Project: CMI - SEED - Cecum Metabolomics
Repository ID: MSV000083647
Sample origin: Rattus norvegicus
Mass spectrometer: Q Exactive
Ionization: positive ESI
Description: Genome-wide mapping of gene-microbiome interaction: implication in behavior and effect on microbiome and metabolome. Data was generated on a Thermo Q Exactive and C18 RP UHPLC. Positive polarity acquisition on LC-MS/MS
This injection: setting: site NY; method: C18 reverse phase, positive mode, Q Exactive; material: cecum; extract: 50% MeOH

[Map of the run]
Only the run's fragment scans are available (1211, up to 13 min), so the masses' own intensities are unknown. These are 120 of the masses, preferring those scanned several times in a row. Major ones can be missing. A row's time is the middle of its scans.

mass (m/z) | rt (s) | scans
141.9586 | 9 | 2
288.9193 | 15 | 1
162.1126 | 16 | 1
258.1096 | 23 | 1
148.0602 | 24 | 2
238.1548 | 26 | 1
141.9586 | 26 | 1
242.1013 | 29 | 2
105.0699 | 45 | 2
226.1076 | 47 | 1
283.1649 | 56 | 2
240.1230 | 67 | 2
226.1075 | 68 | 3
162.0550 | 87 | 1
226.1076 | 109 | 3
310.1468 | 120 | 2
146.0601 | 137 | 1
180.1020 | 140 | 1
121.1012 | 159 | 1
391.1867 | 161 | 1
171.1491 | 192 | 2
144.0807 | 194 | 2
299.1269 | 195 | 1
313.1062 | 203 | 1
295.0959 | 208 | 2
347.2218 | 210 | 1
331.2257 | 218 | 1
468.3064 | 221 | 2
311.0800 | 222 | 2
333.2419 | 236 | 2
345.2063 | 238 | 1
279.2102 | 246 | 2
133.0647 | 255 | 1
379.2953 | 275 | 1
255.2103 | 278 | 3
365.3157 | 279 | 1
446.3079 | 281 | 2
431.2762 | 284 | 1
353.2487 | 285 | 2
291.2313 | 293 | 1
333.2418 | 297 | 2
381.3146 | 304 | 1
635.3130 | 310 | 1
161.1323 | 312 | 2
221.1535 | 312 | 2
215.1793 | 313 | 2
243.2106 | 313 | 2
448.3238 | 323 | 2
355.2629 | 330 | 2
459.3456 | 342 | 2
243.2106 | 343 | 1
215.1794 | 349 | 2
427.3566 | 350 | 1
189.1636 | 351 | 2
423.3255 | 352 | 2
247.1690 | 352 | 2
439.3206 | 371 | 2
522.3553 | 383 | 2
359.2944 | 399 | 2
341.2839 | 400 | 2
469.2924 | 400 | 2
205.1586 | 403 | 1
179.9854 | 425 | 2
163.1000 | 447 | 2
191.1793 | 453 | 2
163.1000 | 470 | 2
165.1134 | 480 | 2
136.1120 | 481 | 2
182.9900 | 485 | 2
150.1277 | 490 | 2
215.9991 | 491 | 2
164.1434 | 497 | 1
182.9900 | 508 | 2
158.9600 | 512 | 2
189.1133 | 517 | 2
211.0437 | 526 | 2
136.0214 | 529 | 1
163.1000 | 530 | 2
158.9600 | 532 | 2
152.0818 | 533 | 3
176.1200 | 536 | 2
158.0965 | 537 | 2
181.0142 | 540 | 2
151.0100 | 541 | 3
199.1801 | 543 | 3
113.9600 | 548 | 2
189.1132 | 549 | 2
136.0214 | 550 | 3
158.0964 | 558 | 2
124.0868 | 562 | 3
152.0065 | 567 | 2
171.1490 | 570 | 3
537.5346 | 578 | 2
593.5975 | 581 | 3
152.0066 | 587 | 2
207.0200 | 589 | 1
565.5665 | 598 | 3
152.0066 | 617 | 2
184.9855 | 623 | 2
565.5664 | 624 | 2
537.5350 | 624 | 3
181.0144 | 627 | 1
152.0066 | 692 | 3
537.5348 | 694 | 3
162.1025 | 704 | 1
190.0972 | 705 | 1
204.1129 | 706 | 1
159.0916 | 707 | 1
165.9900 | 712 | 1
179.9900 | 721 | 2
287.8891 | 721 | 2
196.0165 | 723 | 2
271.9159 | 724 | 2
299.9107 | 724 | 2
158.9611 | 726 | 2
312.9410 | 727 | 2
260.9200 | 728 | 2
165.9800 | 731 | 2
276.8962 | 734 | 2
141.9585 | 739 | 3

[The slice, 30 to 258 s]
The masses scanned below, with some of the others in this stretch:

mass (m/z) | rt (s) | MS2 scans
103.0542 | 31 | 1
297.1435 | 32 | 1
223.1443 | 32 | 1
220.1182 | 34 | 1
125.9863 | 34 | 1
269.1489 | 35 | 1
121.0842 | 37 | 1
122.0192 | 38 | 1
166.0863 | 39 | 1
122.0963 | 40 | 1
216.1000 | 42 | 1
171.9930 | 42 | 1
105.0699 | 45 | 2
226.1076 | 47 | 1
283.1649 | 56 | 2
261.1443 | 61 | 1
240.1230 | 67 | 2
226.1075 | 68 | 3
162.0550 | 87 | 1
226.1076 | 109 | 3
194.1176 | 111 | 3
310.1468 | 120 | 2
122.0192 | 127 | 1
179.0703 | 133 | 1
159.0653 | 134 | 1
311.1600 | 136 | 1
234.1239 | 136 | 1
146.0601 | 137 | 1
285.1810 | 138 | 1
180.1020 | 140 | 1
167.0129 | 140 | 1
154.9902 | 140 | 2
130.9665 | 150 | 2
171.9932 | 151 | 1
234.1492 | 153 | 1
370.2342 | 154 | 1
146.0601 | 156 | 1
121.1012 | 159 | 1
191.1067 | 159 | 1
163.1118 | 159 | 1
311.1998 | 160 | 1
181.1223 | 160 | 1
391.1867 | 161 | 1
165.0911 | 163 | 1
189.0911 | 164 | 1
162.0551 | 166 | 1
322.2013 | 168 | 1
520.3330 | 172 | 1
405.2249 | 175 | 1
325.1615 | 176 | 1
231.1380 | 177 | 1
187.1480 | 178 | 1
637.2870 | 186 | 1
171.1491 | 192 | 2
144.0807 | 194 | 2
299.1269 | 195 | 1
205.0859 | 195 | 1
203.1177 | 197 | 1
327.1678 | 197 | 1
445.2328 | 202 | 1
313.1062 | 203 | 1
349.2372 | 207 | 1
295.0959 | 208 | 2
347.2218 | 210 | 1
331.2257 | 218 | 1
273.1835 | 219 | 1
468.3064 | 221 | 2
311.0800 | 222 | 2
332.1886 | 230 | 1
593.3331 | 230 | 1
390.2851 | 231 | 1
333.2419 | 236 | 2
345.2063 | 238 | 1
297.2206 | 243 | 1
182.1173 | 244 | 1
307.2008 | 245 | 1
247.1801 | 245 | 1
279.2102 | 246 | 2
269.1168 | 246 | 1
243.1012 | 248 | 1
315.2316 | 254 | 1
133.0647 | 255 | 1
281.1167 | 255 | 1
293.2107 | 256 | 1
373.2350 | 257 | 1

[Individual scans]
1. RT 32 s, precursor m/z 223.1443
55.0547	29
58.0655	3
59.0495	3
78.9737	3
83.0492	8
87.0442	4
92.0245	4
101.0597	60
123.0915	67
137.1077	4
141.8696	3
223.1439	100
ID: Composition C12H19N2O2+; not identified further. A better scan would help confirm this.
Annotated peaks:
- m/z 223.1439 C12H19N2O2+ precursor
- m/z 137.1077 C8H13N2+ (C4H6O2 lost)
- m/z 123.0915 C7H11N2+
- m/z 101.0597 C5H9O2+
- m/z 87.0442 C4H7O2+
- m/z 83.0492 C5H7O+
- m/z 59.0495 C3H7O+
- m/z 58.0655 C3H8N+
- m/z 55.0547 C4H7+

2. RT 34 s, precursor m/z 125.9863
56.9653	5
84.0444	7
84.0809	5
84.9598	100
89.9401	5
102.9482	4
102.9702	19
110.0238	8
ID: Likely calcium adduct ion: CaC3H4NO2+.

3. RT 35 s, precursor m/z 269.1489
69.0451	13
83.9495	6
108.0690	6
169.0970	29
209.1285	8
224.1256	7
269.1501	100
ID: Tentative composition C13H21N2O4+. Another ion of the same compound would help confirm this.
Annotated peaks:
- m/z 269.1501 C13H21N2O4+ precursor
- m/z 209.1285 C11H17N2O2+ (C2H4O2 lost)
- m/z 169.0970 C8H13N2O2+
- m/z 108.0690 C6H8N2+•
- m/z 69.0451 C3H5N2+

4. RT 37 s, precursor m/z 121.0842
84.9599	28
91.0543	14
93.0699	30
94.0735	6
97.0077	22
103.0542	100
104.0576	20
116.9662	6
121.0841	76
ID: Composition C8H10N+; not identified further. The selected precursor is its M+1 isotope peak.

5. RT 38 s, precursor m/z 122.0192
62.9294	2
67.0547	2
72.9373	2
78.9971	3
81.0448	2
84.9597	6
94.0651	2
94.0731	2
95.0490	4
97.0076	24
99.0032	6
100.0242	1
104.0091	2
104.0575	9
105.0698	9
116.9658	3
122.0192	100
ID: No annotation.

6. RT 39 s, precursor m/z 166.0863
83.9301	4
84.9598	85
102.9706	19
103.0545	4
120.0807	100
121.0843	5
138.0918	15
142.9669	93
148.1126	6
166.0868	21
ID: Likely Phenylalanine, NC(Cc1ccccc1)C(=O)O (C9H11NO2, [M+H]+). Some main peaks are unassigned, so the spectrum may be mixed.

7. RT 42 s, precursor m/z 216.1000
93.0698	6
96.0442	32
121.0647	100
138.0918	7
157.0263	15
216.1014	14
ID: C13H14NO2+; most likely C13H13NO2 as [M+H]+. No structure assigned.
Annotated peaks:
- m/z 216.1014 C13H14NO2+ precursor
- m/z 121.0647 C8H9O+ (C5H5NO lost)
- m/z 96.0442 C5H6NO+
- m/z 93.0698 C7H9+

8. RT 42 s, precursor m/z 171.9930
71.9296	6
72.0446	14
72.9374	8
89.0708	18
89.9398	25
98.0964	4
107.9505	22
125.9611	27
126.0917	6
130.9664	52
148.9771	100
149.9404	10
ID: Reads as inorganic or metal-containing ion.

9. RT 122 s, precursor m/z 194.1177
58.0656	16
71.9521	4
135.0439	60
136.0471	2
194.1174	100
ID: Tentatively (4-carboxyphenyl)methyl-trimethylazanium, C[N+](C)(C)Cc1ccc(C(=O)O)cc1 (C11H16NO2, [M]+).
Possible structures for C11H16NO2 [M]+ (probability):
- (4-carboxyphenyl)methyl-trimethylazanium, C[N+](C)(C)Cc1ccc(C(=O)O)cc1 58%
- (3-carboxyphenyl)methyl-trimethylazanium, C[N+](C)(C)Cc1cccc(C(=O)O)c1 6%
- something else 36%
Annotated peaks:
- m/z 194.1174 C11H16NO2+ precursor
- m/z 135.0439 C8H7O2+ (C3H9N lost)
- m/z 58.0656 C3H8N+

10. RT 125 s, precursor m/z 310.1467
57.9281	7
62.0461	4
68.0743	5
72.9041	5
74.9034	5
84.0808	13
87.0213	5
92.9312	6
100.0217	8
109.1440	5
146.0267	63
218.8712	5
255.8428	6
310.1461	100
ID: Tentative composition C16H24NO3S+. A better scan would help confirm this.
Possible structures for C16H23NO3S [M+H]+ (probability):
- CCC(C)(C)c1ccc(OCC2NC(C(=O)O)CS2)cc1 17%
- Cc1ccc(C(C)(C)C)c(OCC2NC(C(=O)O)CS2)c1 4%
- something else 79%
Annotated peaks:
- m/z 310.1461 C16H24NO3S+ precursor
- m/z 146.0267 C5H8NO2S+
- m/z 100.0217 C4H6NS+
- m/z 84.0808 C5H10N+

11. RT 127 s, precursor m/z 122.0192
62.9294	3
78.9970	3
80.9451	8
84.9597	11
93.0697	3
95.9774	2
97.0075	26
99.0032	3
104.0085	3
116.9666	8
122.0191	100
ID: Neutral losses: H2O to 104.0085.

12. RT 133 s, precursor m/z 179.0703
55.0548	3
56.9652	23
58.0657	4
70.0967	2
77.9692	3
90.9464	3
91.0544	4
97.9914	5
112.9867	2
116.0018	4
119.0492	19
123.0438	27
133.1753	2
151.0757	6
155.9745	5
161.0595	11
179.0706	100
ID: C10H11O3+; most likely C10H10O3 as [M+H]+. No structure assigned.
Possible structures for C10H10O3 [M+H]+ (probability):
- 5,6-dihydroxy-2-methyl-2,3-dihydroinden-1-one, CC1Cc2cc(O)c(O)cc2C1=O 9%
- Coniferyl aldehyde, COc1cc(C=CC=O)ccc1O 5%
- something else 86%
Annotated peaks:
- m/z 179.0706 C10H11O3+ precursor
- m/z 161.0595 C10H9O2+ (H2O lost)
- m/z 151.0757 C9H11O2+ (CO lost)
- m/z 123.0438 C7H7O2+ (C3H4O lost)
- m/z 119.0492 C8H7O+ (C2H4O2 lost)
- m/z 91.0544 C7H7+ (C3H4O3 lost)
- m/z 55.0548 C4H7+

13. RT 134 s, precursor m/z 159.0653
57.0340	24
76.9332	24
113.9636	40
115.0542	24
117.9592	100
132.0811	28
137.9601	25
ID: Reads as inorganic or metal-containing ion. A better scan would help confirm this.

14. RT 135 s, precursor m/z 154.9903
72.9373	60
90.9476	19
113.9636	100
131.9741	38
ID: Reads as inorganic or metal-containing ion.

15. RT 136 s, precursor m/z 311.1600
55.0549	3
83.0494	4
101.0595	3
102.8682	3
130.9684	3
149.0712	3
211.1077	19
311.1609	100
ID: Tentative composition C15H23N2O5+. A better scan would help confirm this.
Annotated peaks:
- m/z 311.1609 C15H23N2O5+ precursor
- m/z 211.1077 C10H15N2O3+
- m/z 149.0712 C8H9N2O+
- m/z 101.0595 C5H9O2+
- m/z 83.0494 C5H7O+
- m/z 55.0549 C4H7+

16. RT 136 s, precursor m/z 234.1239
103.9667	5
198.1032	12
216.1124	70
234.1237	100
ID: C12H16N3O2+; most likely C12H15N3O2 as [M+H]+. No structure assigned.
Annotated peaks:
- m/z 234.1237 C12H16N3O2+ precursor
- m/z 216.1124 C12H14N3O+ (H2O lost)
- m/z 198.1032 C12H12N3+ (2 H2O lost)

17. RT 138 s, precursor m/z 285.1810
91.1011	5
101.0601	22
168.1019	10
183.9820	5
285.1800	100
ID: C14H25N2O4+; most likely C14H24N2O4 as [M+H]+. No structure assigned. A better scan would help confirm this.
Annotated peaks:
- m/z 285.1800 C14H25N2O4+ precursor
- m/z 168.1019 C9H14NO2+
- m/z 101.0601 C5H9O2+

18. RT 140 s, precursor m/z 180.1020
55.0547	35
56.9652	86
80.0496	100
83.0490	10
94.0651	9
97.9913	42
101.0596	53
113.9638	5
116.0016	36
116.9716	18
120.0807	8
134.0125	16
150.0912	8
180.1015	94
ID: Composition C10H14NO2+; not identified further. A better scan would help confirm this.
Possible structures for C10H13NO2 [M+H]+ (probability):
- 3-methyl-3-pyridin-3-ylbutanoic acid, CC(C)(CC(=O)O)c1cccnc1 10%
- carboxybutylpyridinium, O=C([O-])CCCC[n+]1ccccc1 3%
- something else 87%
Annotated peaks:
- m/z 180.1015 C10H14NO2+ precursor
- m/z 150.0912 C9H12NO+ (CH2O lost)
- m/z 120.0807 C8H10N+ (C2H4O2 lost)
- m/z 101.0596 C5H9O2+ (C5H5N lost)
- m/z 94.0651 C6H8N+ (C4H6O2 lost)
- m/z 83.0490 C5H7O+ (C5H7NO lost)
- m/z 80.0496 C5H6N+
- m/z 55.0547 C4H7+

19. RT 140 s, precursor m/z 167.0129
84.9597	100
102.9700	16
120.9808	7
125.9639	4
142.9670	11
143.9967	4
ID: Reads as inorganic or metal-containing ion.

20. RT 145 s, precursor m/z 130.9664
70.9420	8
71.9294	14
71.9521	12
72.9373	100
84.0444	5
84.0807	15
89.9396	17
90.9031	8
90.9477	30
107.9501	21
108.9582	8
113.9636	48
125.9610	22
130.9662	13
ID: Reads as inorganic or metal-containing ion.

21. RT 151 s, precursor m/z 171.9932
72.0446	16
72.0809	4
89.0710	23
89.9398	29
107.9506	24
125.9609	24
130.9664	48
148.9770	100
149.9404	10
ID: Reads as inorganic or metal-containing ion.

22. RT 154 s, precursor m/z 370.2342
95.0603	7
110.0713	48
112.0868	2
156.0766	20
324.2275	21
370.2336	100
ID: Tentative composition C18H32N3O5+. Likely class: Carboxylic acids and derivatives.
Annotated peaks:
- m/z 370.2336 C18H32N3O5+ precursor
- m/z 324.2275 C17H30N3O3+ (CH2O2 lost)
- m/z 156.0766 C6H10N3O2+
- m/z 112.0868 C5H10N3+
- m/z 110.0713 C5H8N3+
- m/z 95.0603 C5H7N2+

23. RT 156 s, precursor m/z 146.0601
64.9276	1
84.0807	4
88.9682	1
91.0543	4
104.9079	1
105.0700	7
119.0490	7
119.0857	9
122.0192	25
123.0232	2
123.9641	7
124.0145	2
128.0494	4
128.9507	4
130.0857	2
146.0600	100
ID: Composition C9H8NO+; not identified further.

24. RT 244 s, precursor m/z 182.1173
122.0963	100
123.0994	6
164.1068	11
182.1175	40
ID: Composition C10H16NO2+; not identified further.
Annotated peaks:
- m/z 182.1175 C10H16NO2+ precursor
- m/z 164.1068 C10H14NO+ (H2O lost)
- m/z 122.0963 C8H12N+ (C2H4O2 lost)

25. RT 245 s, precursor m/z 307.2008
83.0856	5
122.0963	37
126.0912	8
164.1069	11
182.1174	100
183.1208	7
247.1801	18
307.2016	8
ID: Tentative composition C17H27N2O3+.
Annotated peaks:
- m/z 307.2016 C17H27N2O3+ precursor
- m/z 247.1801 C15H23N2O+ (C2H4O2 lost)
- m/z 182.1174 C10H16NO2+
- m/z 164.1069 C10H14NO+
- m/z 126.0912 C7H12NO+
- m/z 122.0963 C8H12N+
- m/z 83.0856 C6H11+

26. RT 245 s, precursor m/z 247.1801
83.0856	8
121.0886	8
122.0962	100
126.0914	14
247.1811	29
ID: Composition C15H23N2O+; not identified further.
Annotated peaks:
- m/z 247.1811 C15H23N2O+ precursor
- m/z 126.0914 C7H12NO+
- m/z 122.0962 C8H12N+
- m/z 83.0856 C6H11+

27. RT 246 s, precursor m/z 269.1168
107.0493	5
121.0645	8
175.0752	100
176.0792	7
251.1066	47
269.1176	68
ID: Composition C17H17O3+; not identified further.
Annotated peaks:
- m/z 269.1176 C17H17O3+ precursor
- m/z 251.1066 C17H15O2+ (H2O lost)
- m/z 175.0752 C11H11O2+ (C6H6O lost)
- m/z 121.0645 C8H9O+
- m/z 107.0493 C7H7O+

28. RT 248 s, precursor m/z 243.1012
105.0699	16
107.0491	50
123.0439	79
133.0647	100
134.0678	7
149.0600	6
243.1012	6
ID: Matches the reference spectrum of Equol. Formula C15H14O3, ion [M+H]+, structure Oc1ccc(C2COc3cc(O)ccc3C2)cc1. Belongs to Phenylpropanoids and polyketides > Isoflavonoids.
Annotated peaks:
- m/z 243.1012 C15H15O3+ precursor
- m/z 149.0600 C9H9O2+ from *C1COc2cc(O)ccc2C1
- m/z 133.0647 C9H9O+
- m/z 123.0439 C7H7O2+
- m/z 107.0491 C7H7O+ hydroxybenzyl
- m/z 105.0699 C8H9+

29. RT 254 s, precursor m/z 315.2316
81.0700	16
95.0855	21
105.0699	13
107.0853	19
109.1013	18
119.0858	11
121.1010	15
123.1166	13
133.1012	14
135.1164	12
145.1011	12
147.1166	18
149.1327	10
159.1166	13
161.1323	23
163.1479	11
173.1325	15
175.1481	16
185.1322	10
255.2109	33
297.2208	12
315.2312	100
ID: Composition C21H31O2+; not identified further.
Annotated peaks:
- m/z 315.2312 C21H31O2+ precursor
- m/z 297.2208 C21H29O+ (H2O lost)
- m/z 255.2109 C19H27+ (C2H4O2 lost)
- m/z 185.1322 C14H17+
- m/z 175.1481 C13H19+
- m/z 173.1325 C13H17+
- m/z 163.1479 C12H19+
- m/z 161.1323 C12H17+
- m/z 159.1166 C12H15+
- m/z 149.1327 C11H17+
- m/z 147.1166 C11H15+
- m/z 145.1011 C11H13+
- m/z 135.1164 C10H15+
- m/z 133.1012 C10H13+
- m/z 123.1166 C9H15+
- m/z 121.1010 C9H13+
- m/z 119.0858 C9H11+
- m/z 109.1013 C8H13+
- m/z 107.0853 C8H11+
- m/z 105.0699 C8H9+
- m/z 95.0855 C7H11+
- m/z 81.0700 C6H9+

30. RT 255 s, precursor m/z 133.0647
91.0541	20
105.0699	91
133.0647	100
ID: C9H9O+; most likely C9H8O as [M+H]+. No structure assigned.
Possible structures for C9H8O [M+H]+ (probability):
- cinnamaldehyde, O=CC=Cc1ccccc1 8%
- 3,4-dimethylidenecyclohexa-1,5-diene-1-carbaldehyde, C=c1ccc(C=O)cc1=C 7%
- 1-Indanone, O=C1CCc2ccccc21 5%
- bicyclo[3.3.1]nona-1(8),5(9),6-trien-2-one, O=C1CCc2cccc1c2 4%
- something else 76%
Annotated peaks:
- m/z 133.0647 C9H9O+ precursor
- m/z 105.0699 C8H9+ (CO lost)
- m/z 91.0541 C7H7+ (C2H2O lost)

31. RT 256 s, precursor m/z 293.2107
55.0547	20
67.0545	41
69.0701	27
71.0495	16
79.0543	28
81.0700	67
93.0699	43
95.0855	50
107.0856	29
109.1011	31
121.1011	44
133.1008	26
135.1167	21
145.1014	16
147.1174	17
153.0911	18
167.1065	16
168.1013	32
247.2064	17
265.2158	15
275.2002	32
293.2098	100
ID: Composition C18H29O3+; not identified further. Likely class: Fatty Acyls.
Annotated peaks:
- m/z 293.2098 C18H29O3+ precursor
- m/z 275.2002 C18H27O2+ (H2O lost)
- m/z 265.2158 C17H29O2+ (CO lost)
- m/z 247.2064 C17H27O+ (CH2O2 lost)
- m/z 167.1065 C10H15O2+
- m/z 153.0911 C9H13O2+
- m/z 147.1174 C11H15+
- m/z 145.1014 C11H13+
- m/z 135.1167 C10H15+
- m/z 133.1008 C10H13+
- m/z 121.1011 C9H13+
- m/z 109.1011 C8H13+
- m/z 107.0856 C8H11+
- m/z 95.0855 C7H11+
- m/z 93.0699 C7H9+
- m/z 81.0700 C6H9+
- m/z 79.0543 C6H7+
- m/z 71.0495 C4H7O+
- m/z 69.0701 C5H9+
- m/z 67.0545 C5H7+
- m/z 55.0547 C4H7+

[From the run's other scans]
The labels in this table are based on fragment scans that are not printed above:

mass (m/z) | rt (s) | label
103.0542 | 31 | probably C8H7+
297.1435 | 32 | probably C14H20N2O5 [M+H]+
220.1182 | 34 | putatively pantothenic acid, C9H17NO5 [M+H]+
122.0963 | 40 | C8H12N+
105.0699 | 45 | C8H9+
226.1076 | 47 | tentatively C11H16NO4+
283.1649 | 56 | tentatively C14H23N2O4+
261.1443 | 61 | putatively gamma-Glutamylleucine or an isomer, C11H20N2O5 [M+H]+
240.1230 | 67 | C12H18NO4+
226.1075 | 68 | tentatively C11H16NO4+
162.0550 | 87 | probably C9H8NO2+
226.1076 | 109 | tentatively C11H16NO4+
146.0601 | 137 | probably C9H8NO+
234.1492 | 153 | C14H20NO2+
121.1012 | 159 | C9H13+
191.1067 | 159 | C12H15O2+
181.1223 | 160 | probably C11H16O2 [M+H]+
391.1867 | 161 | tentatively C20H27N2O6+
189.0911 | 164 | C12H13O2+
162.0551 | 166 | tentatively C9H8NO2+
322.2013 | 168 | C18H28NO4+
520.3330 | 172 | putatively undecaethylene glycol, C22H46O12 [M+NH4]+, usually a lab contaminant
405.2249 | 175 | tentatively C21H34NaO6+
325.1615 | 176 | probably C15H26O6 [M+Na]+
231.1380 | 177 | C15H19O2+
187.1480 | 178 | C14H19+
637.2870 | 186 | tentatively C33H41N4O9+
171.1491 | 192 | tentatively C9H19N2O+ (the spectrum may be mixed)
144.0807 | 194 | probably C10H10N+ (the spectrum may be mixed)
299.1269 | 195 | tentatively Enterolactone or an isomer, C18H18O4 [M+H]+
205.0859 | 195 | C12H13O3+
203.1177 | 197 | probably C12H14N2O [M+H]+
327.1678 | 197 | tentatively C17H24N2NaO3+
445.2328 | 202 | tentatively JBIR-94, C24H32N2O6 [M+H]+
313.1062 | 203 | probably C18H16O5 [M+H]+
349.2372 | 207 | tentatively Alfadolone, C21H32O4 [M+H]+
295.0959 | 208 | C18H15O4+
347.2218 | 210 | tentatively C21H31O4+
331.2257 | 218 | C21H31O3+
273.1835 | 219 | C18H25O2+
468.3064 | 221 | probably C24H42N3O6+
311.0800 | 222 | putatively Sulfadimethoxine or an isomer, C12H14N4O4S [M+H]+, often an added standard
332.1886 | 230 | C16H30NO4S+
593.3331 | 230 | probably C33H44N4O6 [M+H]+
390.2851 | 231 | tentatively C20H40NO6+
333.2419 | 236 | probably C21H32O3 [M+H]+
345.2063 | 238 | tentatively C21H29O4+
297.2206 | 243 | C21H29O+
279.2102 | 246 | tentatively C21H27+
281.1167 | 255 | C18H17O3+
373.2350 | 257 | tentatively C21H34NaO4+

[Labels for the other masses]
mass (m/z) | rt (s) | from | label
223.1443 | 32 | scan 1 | probably C12H19N2O2+
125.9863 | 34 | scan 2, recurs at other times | probably a calcium adduct ion (perhaps background, or a peak's tail)
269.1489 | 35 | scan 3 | tentatively C13H21N2O4+
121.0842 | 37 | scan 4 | perhaps an isotope peak of C8H10N+
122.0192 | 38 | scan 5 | not assigned
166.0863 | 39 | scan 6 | likely Phenylalanine, C9H11NO2 [M+H]+ (the spectrum may be mixed)
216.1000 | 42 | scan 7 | probably C13H13NO2 [M+H]+
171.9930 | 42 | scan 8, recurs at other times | probably an inorganic or metal-containing ion (perhaps background, or a peak's tail)
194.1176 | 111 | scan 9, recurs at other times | tentatively (4-carboxyphenyl)methyl-trimethylazanium, C11H16NO2 [M]+, usually a lab contaminant (perhaps background, or a peak's tail)
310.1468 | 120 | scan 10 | tentatively C16H24NO3S+
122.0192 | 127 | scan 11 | not assigned
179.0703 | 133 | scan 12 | probably C10H10O3 [M+H]+
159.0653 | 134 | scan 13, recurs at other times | probably an inorganic or metal-containing ion (perhaps background, or a peak's tail)
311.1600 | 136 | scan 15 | tentatively C15H23N2O5+
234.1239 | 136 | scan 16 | probably C12H15N3O2 [M+H]+
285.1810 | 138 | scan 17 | probably C14H24N2O4 [M+H]+
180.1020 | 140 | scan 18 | probably C10H14NO2+
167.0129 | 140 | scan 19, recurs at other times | probably an inorganic or metal-containing ion (perhaps background, or a peak's tail)
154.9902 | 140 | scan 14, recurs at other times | probably an inorganic or metal-containing ion (perhaps background, or a peak's tail)
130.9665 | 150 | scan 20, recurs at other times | probably an inorganic or metal-containing ion (perhaps background, or a peak's tail)
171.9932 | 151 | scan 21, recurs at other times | probably an inorganic or metal-containing ion (perhaps background, or a peak's tail)
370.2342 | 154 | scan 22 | tentatively C18H32N3O5+
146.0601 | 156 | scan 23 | probably C9H8NO+
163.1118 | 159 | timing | probably [M+H-H2O]+ of the molecule that gives 181.1223 (C11H16O2)
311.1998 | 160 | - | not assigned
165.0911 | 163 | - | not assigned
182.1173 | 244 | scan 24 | C10H16NO2+
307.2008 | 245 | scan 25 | tentatively C17H27N2O3+
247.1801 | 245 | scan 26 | C15H23N2O+
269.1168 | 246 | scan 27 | C17H17O3+
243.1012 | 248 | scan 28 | putatively Equol, C15H14O3 [M+H]+
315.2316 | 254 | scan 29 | C21H31O2+
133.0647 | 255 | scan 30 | probably C9H8O [M+H]+
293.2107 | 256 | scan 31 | C18H29O3+

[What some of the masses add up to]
- At 160 s, 2 masses probably come from one molecule, C11H16O2: 181.1223 [M+H]+ and 163.1118 [M+H-H2O]+.